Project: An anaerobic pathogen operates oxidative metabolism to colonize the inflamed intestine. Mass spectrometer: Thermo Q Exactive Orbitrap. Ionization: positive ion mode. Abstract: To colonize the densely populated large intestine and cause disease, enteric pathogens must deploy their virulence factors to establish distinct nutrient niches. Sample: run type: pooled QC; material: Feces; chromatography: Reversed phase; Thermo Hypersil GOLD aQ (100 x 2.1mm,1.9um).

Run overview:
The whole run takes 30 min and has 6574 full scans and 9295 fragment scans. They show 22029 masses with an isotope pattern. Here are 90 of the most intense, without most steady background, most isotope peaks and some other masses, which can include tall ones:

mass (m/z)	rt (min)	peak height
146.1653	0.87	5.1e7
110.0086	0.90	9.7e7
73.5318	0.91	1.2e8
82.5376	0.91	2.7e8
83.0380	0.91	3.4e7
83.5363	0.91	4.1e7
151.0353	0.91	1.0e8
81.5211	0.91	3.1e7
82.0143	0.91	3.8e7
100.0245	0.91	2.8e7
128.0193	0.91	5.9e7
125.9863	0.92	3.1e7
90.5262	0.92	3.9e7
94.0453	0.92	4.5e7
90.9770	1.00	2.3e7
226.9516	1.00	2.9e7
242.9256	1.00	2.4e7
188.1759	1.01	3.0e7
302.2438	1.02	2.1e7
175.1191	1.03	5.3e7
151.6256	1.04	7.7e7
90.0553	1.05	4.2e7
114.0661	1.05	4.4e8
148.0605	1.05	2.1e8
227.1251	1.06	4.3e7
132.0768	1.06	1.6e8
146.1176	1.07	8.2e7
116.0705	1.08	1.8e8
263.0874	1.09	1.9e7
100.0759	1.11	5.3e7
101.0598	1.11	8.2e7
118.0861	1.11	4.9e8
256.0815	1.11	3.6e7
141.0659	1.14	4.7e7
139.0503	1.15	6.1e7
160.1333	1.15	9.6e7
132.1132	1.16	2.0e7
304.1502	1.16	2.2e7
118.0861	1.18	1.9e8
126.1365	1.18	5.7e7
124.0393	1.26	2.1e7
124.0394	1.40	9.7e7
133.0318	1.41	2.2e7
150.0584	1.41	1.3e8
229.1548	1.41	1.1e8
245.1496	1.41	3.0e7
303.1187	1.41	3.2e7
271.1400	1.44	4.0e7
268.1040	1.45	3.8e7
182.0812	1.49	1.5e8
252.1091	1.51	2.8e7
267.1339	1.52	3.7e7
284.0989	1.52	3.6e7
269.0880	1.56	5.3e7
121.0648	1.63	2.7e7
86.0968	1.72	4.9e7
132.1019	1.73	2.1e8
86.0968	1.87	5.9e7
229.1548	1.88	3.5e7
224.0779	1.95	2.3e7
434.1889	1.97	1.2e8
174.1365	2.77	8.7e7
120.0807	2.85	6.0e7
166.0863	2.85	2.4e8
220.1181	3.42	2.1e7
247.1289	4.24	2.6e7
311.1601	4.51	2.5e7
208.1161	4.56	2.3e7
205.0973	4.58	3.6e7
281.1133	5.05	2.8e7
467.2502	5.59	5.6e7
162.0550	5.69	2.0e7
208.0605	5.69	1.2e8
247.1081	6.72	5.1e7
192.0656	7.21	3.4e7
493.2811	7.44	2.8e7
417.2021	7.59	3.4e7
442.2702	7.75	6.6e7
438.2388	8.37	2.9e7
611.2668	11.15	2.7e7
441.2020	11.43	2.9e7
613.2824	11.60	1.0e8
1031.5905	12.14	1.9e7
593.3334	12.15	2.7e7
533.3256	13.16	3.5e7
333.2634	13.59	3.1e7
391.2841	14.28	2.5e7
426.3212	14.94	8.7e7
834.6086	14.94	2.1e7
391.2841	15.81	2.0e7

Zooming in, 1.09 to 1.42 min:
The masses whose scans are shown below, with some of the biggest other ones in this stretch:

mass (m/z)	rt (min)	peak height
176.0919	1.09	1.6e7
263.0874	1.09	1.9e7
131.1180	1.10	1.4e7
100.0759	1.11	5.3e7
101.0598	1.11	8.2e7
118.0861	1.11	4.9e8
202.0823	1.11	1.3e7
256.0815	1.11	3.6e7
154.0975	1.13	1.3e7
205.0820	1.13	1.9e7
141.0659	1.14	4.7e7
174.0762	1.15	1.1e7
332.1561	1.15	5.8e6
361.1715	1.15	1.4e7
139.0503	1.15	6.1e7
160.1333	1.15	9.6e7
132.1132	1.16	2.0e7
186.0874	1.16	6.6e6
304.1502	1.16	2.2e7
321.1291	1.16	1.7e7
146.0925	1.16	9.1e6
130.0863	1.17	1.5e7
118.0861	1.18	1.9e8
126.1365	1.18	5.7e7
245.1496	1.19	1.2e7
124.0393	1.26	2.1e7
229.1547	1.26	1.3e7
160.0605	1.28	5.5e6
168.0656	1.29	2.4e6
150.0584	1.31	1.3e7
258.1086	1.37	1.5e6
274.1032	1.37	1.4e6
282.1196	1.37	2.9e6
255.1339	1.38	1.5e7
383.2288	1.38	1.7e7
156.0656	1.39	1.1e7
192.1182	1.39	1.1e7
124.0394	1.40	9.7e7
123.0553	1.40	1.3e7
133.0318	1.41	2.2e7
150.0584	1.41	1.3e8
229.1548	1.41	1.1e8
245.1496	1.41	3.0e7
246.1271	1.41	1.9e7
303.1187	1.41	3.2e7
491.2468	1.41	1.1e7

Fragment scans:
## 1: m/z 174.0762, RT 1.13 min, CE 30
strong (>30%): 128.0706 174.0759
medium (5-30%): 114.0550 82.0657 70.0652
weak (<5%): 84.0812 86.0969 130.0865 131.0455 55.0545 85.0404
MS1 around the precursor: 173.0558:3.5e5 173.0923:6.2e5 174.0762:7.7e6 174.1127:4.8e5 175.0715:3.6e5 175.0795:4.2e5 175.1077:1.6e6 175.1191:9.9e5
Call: Likely formula C7H11NO4 ([M+H]+, ion C7H12NO4+).
Assigned peaks:
- 174.0759 C7H12NO4+ precursor
- 128.0706 C6H10NO2+ (CH2O2 lost)
- 114.0550 C5H8NO2+ (C2H4O2 lost)
- 82.0657 C5H8N+ (C2H4O4 lost)
- 70.0652 C4H8N+ (C3H4O4 lost)

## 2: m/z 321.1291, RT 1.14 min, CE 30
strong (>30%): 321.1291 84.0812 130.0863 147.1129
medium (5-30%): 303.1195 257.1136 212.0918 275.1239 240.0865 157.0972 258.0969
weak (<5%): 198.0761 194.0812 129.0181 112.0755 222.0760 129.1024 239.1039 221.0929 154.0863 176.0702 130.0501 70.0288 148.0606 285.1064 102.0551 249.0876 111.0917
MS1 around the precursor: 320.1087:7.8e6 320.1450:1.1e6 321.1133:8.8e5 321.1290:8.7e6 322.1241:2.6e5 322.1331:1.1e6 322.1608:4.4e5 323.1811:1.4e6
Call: Likely formula C12H20N2O8 ([M+H]+, ion C12H21N2O8+). Likely class: Carboxylic acids and derivatives.
Chance of each structure for C12H20N2O8 [M+H]+:
- NC(CCCCNC(=O)C(O)(CC(=O)O)CC(=O)O)C(=O)O: 0.16
- NCCCCC(NC(=O)C(O)(CC(=O)O)CC(=O)O)C(=O)O (in silico): 0.03
- NCCCCC(N)C(=O)OC(=O)CC(O)(CC(=O)O)C(=O)O: 0.03
- NC(CCCCNC(=O)CC(O)(CC(=O)O)C(=O)O)C(=O)O (in silico): 0.03
- not listed: 0.75
Assigned peaks:
- 321.1291 C12H21N2O8+ precursor
- 303.1195 C12H19N2O7+ (H2O lost)
- 275.1239 C11H19N2O6+ (CH2O2 lost)
- 258.0969 C11H16NO6+ (CH5NO2 lost)
- 257.1136 C11H17N2O5+ (CH2O2 + H2O lost)
- 240.0865 C11H14NO5+
- 222.0760 C11H12NO4+
- 212.0918 C10H14NO4+ (C2H7NO4 lost)
- 198.0761 C9H12NO4+ (C3H9NO4 lost)
- 194.0812 C10H12NO3+
- 157.0972 C7H13N2O2+ (C5H8O6 lost)
- 147.1129 C6H15N2O2+ (C6H6O6 lost)
- 130.0863 C6H12NO2+ (C6H9NO6 lost)
- 129.1024 C6H13N2O+ (C6H8O7 lost)
- 129.0181 C5H5O4+ (C7H16N2O4 lost)
- 112.0755 C6H10NO+
- 84.0812 C5H10N+

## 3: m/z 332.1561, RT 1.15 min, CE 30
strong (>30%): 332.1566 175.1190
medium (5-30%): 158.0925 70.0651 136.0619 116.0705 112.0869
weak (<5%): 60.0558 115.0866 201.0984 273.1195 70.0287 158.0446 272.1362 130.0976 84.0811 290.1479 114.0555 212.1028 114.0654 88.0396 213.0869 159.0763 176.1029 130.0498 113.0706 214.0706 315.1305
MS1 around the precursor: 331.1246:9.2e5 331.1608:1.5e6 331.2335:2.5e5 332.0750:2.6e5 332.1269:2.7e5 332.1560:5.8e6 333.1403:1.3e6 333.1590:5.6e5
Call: Likely formula C12H21N5O6 ([M+H]+, ion C12H22N5O6+).
Assigned peaks:
- 332.1566 C12H22N5O6+ precursor
- 315.1305 C12H19N4O6+ (NH3 lost)
- 273.1195 C10H17N4O5+ (C2H5NO lost)
- 272.1362 C10H18N5O4+ (C2H4O2 lost)
- 214.0706 C9H12NO5+ (C3H10N4O lost)
- 213.0869 C9H13N2O4+ (C3H9N3O2 lost)
- 212.1028 C9H14N3O3+ (C3H8N2O3 lost)
- 201.0984 C7H13N4O3+ (C5H9NO3 lost)
- 176.1029 C6H14N3O3+ (C6H8N2O3 lost)
- 175.1190 C6H15N4O2+ (C6H7NO4 lost)
- 159.0763 C6H11N2O3+ (C6H11N3O3 lost)
- 158.0925 C6H12N3O2+ (C6H10N2O4 lost)
- 158.0446 C6H8NO4+ (C6H14N4O2 lost)
- 136.0619 C5H6N5+ (C7H16O6 lost)
- 130.0976 C5H12N3O+
- 130.0498 C5H8NO3+
- 116.0705 C5H10NO2+
- 115.0866 C5H11N2O+
- 114.0654 C4H8N3O+
- 114.0555 C5H8NO2+
- 113.0706 C5H9N2O+
- 112.0869 C5H10N3+
- 88.0396 C3H6NO2+
- 84.0811 C5H10N+
- 70.0651 C4H8N+
- 70.0287 C3H4NO+

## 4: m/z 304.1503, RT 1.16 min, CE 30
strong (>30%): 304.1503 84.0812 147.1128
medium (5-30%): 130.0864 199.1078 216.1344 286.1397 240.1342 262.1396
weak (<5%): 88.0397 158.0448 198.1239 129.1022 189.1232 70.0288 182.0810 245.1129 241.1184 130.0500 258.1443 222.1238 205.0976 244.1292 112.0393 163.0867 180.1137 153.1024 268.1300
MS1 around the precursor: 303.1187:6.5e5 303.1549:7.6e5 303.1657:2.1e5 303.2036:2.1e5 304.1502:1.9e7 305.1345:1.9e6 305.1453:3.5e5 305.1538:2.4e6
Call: Likely formula C12H21N3O6 ([M+H]+, ion C12H22N3O6+). Likely class: Carboxylic acids and derivatives.
Assigned peaks:
- 304.1503 C12H22N3O6+ precursor
- 286.1397 C12H20N3O5+ (H2O lost)
- 262.1396 C10H20N3O5+ (C2H2O lost)
- 240.1342 C11H18N3O3+ (CH2O2 + H2O lost)
- 216.1344 C9H18N3O3+ (C3H4O3 lost)
- 199.1078 C9H15N2O3+ (C3H7NO3 lost)
- 198.1239 C9H16N3O2+ (C3H6O4 lost)
- 189.1232 C8H17N2O3+ (C4H5NO3 lost)
- 158.0448 C6H8NO4+ (C6H14N2O2 lost)
- 147.1128 C6H15N2O2+ (C6H7NO4 lost)
- 130.0864 C6H12NO2+ (C6H10N2O4 lost)
- 129.1022 C6H13N2O+ (C6H9NO5 lost)
- 88.0397 C3H6NO2+
- 84.0812 C5H10N+
- 70.0288 C3H4NO+

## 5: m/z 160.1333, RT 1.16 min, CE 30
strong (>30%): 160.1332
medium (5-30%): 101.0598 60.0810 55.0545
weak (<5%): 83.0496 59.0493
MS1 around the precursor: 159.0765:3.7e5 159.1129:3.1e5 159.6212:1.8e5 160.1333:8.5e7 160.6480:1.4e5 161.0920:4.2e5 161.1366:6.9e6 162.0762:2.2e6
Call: Ion formula C8H18NO2+; adduct and structure open.
Assigned peaks:
- 160.1332 C8H18NO2+ precursor
- 101.0598 C5H9O2+ (C3H9N lost)
- 83.0496 C5H7O+
- 60.0810 C3H10N+ (C5H8O2 lost)
- 59.0493 C3H7O+ (C5H11NO lost)
- 55.0545 C4H7+ (C4H11NO2 lost)

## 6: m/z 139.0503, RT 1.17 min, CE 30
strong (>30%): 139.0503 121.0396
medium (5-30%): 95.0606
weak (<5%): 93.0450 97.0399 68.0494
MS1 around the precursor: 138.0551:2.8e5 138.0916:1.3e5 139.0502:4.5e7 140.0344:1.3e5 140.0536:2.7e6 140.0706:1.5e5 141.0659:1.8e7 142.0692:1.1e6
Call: Urocanic acid, C6H6N2O2, [M+H]+, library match (level 2). SMILES O=C(O)C=Cc1cnc[nH]1.
Assigned peaks:
- 139.0503 C6H7N2O2+ precursor
- 121.0396 C6H5N2O+ (H2O lost)
- 97.0399 C4H5N2O+ (C2H2O lost)
- 95.0606 C5H7N2+ (CO2 lost)
- 93.0450 C5H5N2+ (CH2O2 lost)
- 68.0494 C4H6N+ (C2HNO2 lost)

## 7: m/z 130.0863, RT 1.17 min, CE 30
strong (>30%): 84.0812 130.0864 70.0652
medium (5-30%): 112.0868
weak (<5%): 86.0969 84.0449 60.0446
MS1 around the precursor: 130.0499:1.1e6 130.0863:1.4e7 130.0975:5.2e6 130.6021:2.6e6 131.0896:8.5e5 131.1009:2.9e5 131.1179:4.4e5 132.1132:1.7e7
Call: Appears at about the same time as scan 2, whose fragments include this mass, so it may be a piece broken off in the ion source. From this scan alone: Ion formula C6H12NO2+; adduct and structure open.
Assigned peaks:
- 130.0864 C6H12NO2+ precursor
- 86.0969 C5H12N+ (CO2 lost)
- 84.0812 C5H10N+ (CH2O2 lost)
- 84.0449 C4H6NO+ (C2H6O lost)
- 70.0652 C4H8N+ (C2H4O2 lost)

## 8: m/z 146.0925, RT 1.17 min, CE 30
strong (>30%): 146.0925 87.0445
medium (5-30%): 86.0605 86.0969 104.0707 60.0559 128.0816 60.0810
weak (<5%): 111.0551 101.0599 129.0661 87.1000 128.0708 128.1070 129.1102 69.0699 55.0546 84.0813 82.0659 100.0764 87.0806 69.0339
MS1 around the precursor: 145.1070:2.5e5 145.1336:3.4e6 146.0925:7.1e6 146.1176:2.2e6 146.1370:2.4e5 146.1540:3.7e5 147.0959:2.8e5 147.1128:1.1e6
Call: 4-guanidinobutanoic acid, C5H11N3O2, [M+H]+, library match (level 2). SMILES N=C(N)NCCCC(=O)O.
Assigned peaks:
- 146.0925 C5H12N3O2+ precursor
- 129.0661 C5H9N2O2+ (NH3 lost)
- 128.0816 C5H10N3O+ (H2O lost)
- 111.0551 C5H7N2O+ (H2O + NH3 lost)
- 104.0707 C4H10NO2+ (CH2N2 lost)
- 87.0445 C4H7O2+ (CH5N3 lost)
- 86.0605 C4H8NO+ (CH4N2O lost)
- 69.0339 C4H5O+ (CH7N3O lost)
- 60.0810 C3H10N+ (C2H2N2O2 lost)

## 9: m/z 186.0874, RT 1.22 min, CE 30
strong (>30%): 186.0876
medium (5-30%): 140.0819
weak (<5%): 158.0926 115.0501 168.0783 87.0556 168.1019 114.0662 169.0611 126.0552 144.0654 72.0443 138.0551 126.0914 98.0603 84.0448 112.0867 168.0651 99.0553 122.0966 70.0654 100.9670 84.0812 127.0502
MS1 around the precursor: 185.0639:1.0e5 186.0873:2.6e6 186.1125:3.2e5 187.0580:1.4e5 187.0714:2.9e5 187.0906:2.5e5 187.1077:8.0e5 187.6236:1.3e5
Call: Ion formula C7H12N3O3+; adduct and structure open.
Assigned peaks:
- 186.0876 C7H12N3O3+ precursor
- 169.0611 C7H9N2O3+ (NH3 lost)
- 158.0926 C6H12N3O2+ (CO lost)
- 144.0654 C6H10NO3+ (CH2N2 lost)
- 140.0819 C6H10N3O+ (CH2O2 lost)
- 127.0502 C5H7N2O2+ (C2H5NO lost)
- 126.0552 C6H8NO2+ (CH4N2O lost)
- 115.0501 C4H7N2O2+ (C3H5NO lost)
- 114.0662 C4H8N3O+ (C3H4O2 lost)
- 112.0867 C5H10N3+ (C2H2O3 lost)
- 99.0553 C4H7N2O+ (C3H5NO2 lost)
- 98.0603 C5H8NO+ (C2H4N2O2 lost)
- 87.0556 C3H7N2O+ (C4H5NO2 lost)
- 84.0812 C5H10N+ (C2H2N2O3 lost)
- 84.0448 C4H6NO+ (C3H6N2O2 lost)
- 72.0443 C3H6NO+ (C4H6N2O2 lost)
- 70.0654 C4H8N+ (C3H4N2O3 lost)

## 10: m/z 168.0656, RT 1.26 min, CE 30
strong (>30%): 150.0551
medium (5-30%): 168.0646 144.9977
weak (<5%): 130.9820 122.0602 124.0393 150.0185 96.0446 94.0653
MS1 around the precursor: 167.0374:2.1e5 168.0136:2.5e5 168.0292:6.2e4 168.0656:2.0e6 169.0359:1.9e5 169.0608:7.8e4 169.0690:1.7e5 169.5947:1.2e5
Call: Likely formula C8H9NO3 ([M+H]+, ion C8H10NO3+).
Chance of each structure for C8H9NO3 [M+H]+:
- Pyridoxal, Cc1ncc(CO)c(C=O)c1O: 0.15
- not listed: 0.85
Assigned peaks:
- 168.0646 C8H10NO3+ precursor
- 150.0551 C8H8NO2+ (H2O lost)

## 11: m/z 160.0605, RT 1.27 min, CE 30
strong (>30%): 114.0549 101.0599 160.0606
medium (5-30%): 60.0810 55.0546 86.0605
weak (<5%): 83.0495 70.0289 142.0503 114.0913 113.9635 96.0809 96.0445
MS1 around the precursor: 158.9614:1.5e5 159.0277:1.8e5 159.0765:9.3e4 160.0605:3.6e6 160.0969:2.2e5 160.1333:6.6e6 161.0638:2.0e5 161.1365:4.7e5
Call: Likely formula C6H9NO4 ([M+H]+, ion C6H10NO4+).
Assigned peaks:
- 160.0606 C6H10NO4+ precursor
- 114.0549 C5H8NO2+ (CH2O2 lost)
- 101.0599 C5H9O2+ (CHNO2 lost)
- 86.0605 C4H8NO+ (C2H2O3 lost)
- 60.0810 C3H10N+ (C3O4 lost)
- 55.0546 C4H7+ (C2H3NO4 lost)

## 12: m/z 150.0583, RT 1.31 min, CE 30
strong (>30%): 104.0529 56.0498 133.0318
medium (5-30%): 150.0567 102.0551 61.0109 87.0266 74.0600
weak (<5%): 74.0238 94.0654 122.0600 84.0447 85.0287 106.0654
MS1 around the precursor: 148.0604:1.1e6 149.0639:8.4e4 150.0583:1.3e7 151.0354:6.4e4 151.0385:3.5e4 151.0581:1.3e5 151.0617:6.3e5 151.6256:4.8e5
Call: C5H11NO2S, seen as [M+H]+. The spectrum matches Methionine, CSCCC(N)C(=O)O (MSI level 2).
Assigned peaks:
- 150.0567 C5H12NO2S+ precursor
- 133.0318 C5H9O2S+ (NH3 lost)
- 104.0529 C4H10NS+ (CH2O2 lost)
- 102.0551 C4H8NO2+ (CH4S lost)
- 87.0266 C4H7S+ (CH5NO2 lost)
- 85.0287 C4H5O2+
- 84.0447 C4H6NO+
- 74.0600 C3H8NO+ (C2H4OS lost)
- 74.0238 C2H4NO2+ (C3H8S lost)
- 61.0109 C2H5S+ (C3H7NO2 lost)
- 56.0498 C3H6N+ (C2H6O2S lost)

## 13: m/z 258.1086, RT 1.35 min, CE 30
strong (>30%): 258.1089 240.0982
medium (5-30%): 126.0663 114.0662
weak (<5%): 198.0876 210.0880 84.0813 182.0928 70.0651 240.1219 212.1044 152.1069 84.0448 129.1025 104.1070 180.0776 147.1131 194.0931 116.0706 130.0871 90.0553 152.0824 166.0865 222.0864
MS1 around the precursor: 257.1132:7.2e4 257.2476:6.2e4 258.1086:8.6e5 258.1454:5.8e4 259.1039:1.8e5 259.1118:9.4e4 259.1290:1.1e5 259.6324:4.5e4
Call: Ion formula C10H16N3O5+; adduct and structure open.
Assigned peaks:
- 258.1089 C10H16N3O5+ precursor
- 240.0982 C10H14N3O4+ (H2O lost)
- 210.0880 C9H12N3O3+ (CH4O2 lost)
- 198.0876 C8H12N3O3+ (C2H4O2 lost)
- 182.0928 C8H12N3O2+ (C2H4O3 lost)
- 152.1069 C9H14NO+ (CH2N2O4 lost)
- 126.0663 C5H8N3O+ (C5H8O4 lost)
- 114.0662 C4H8N3O+ (C6H8O4 lost)
- 84.0813 C5H10N+ (C5H6N2O5 lost)
- 84.0448 C4H6NO+ (C6H10N2O4 lost)
- 70.0651 C4H8N+ (C6H8N2O5 lost)

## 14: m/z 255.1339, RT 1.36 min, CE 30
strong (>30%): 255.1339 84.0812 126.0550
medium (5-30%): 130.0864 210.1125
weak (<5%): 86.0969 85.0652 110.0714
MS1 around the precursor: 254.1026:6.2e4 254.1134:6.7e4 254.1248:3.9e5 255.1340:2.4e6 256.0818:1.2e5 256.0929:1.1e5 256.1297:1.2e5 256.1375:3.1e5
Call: Ion formula C12H19N2O4+; adduct and structure open.
Assigned peaks:
- 255.1339 C12H19N2O4+ precursor
- 210.1125 C11H16NO3+ (CH3NO lost)
- 130.0864 C6H12NO2+ (C6H7NO2 lost)
- 126.0550 C6H8NO2+ (C6H11NO2 lost)
- 84.0812 C5H10N+ (C7H9NO4 lost)

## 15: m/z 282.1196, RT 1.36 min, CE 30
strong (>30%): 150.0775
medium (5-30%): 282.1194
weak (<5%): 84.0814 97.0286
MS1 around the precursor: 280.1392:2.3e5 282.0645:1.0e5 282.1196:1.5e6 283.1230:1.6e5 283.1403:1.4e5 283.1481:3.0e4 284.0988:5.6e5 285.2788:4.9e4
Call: Ion formula C11H16N5O4+; adduct and structure open.
Assigned peaks:
- 282.1194 C11H16N5O4+ precursor
- 150.0775 C6H8N5+ (C5H8O4 lost)

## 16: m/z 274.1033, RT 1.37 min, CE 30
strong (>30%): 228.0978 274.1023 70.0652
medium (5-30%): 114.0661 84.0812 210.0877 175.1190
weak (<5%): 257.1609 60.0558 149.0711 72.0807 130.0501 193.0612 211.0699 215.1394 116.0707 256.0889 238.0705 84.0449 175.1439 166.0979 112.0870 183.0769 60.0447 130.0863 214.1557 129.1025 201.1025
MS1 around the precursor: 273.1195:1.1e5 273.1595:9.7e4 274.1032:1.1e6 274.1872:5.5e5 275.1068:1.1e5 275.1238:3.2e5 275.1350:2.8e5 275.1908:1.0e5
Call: Likely formula C10H15N3O6 ([M+H]+, ion C10H16N3O6+).
Assigned peaks:
- 274.1023 C10H16N3O6+ precursor
- 228.0978 C9H14N3O4+ (CH2O2 lost)
- 210.0877 C9H12N3O3+ (CH2O2 + H2O lost)
- 114.0661 C4H8N3O+ (C6H8O5 lost)
- 84.0812 C5H10N+ (C5H6N2O6 lost)
- 70.0652 C4H8N+

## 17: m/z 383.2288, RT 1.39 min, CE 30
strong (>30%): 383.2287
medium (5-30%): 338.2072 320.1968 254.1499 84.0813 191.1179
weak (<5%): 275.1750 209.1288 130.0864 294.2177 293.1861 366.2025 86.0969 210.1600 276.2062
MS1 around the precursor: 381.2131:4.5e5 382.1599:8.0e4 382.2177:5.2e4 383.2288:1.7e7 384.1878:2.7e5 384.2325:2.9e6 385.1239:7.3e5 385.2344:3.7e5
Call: Likely formula C18H30N4O5 ([M+H]+, ion C18H31N4O5+). Likely class: Carboxylic acids and derivatives.
Assigned peaks:
- 383.2287 C18H31N4O5+ precursor
- 366.2025 C18H28N3O5+ (NH3 lost)
- 338.2072 C17H28N3O4+ (CH3NO lost)
- 320.1968 C17H26N3O3+ (CH5NO2 lost)
- 294.2177 C16H28N3O2+ (C2H3NO3 lost)
- 293.1861 C16H25N2O3+ (C2H6N2O2 lost)
- 275.1750 C16H23N2O2+ (C2H8N2O3 lost)
- 254.1499 C12H20N3O3+ (C6H11NO2 lost)
- 210.1600 C11H20N3O+ (C7H11NO4 lost)
- 209.1288 C11H17N2O2+ (C7H14N2O3 lost)
- 191.1179 C11H15N2O+ (C7H16N2O4 lost)
- 130.0864 C6H12NO2+
- 86.0969 C5H12N+
- 84.0813 C5H10N+

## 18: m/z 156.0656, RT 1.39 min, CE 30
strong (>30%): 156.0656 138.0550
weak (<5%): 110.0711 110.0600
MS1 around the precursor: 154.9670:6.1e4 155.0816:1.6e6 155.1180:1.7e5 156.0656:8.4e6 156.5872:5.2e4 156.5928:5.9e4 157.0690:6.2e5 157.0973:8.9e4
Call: Ion formula C7H10NO3+; adduct and structure open.
Assigned peaks:
- 156.0656 C7H10NO3+ precursor
- 138.0550 C7H8NO2+ (H2O lost)

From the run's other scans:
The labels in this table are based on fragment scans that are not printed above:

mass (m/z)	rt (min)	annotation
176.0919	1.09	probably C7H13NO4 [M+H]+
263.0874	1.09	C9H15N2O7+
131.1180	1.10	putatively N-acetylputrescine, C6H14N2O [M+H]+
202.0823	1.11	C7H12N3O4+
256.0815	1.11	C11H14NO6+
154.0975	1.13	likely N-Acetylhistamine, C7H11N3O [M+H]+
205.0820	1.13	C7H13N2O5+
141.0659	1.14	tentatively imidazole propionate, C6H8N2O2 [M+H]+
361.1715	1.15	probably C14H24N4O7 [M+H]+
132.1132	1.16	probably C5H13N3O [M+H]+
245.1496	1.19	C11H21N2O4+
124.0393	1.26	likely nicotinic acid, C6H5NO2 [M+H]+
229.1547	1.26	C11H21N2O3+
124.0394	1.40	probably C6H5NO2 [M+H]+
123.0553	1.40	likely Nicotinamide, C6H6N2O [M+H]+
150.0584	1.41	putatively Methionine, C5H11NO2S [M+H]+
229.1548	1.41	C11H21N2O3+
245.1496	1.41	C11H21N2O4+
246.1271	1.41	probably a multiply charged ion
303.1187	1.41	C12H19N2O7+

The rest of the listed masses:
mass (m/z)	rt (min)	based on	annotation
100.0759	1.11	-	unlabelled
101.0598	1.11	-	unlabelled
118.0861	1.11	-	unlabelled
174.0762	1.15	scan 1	probably C7H11NO4 [M+H]+
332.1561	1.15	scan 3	probably C12H21N5O6 [M+H]+
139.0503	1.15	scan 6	putatively Urocanic acid, C6H6N2O2 [M+H]+
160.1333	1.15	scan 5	C8H18NO2+
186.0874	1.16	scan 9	C7H12N3O3+
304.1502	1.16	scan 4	probably C12H21N3O6 [M+H]+
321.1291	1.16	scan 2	probably C12H20N2O8 [M+H]+
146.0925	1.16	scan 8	putatively 4-guanidinobutanoic acid, C5H11N3O2 [M+H]+
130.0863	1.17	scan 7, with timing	C6H12NO2+, probably an in-source fragment of the molecule that gives 321.1291 (C12H20N2O8)
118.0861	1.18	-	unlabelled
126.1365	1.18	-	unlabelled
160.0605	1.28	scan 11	probably C6H9NO4 [M+H]+
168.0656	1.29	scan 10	probably C8H9NO3 [M+H]+
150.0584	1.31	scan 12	putatively Methionine, C5H11NO2S [M+H]+
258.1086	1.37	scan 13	C10H16N3O5+
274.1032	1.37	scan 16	probably C10H15N3O6 [M+H]+
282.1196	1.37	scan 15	C11H16N5O4+
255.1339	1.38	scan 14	C12H19N2O4+
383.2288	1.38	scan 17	probably C18H30N4O5 [M+H]+
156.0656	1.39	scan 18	C7H10NO3+
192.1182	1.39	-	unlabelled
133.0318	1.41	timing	probably [M+H-NH3]+ of the molecule that gives 150.0584 (putatively Methionine)
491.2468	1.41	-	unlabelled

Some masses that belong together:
- At 1.16 min, 2 masses probably come from one molecule, C12H20N2O8: 321.1291 [M+H]+ and 130.0863 fragment.
- At 1.41 min, 2 masses probably come from one molecule, putatively Methionine (C5H11NO2S): 150.0584 [M+H]+ and 133.0318 [M+H-NH3]+.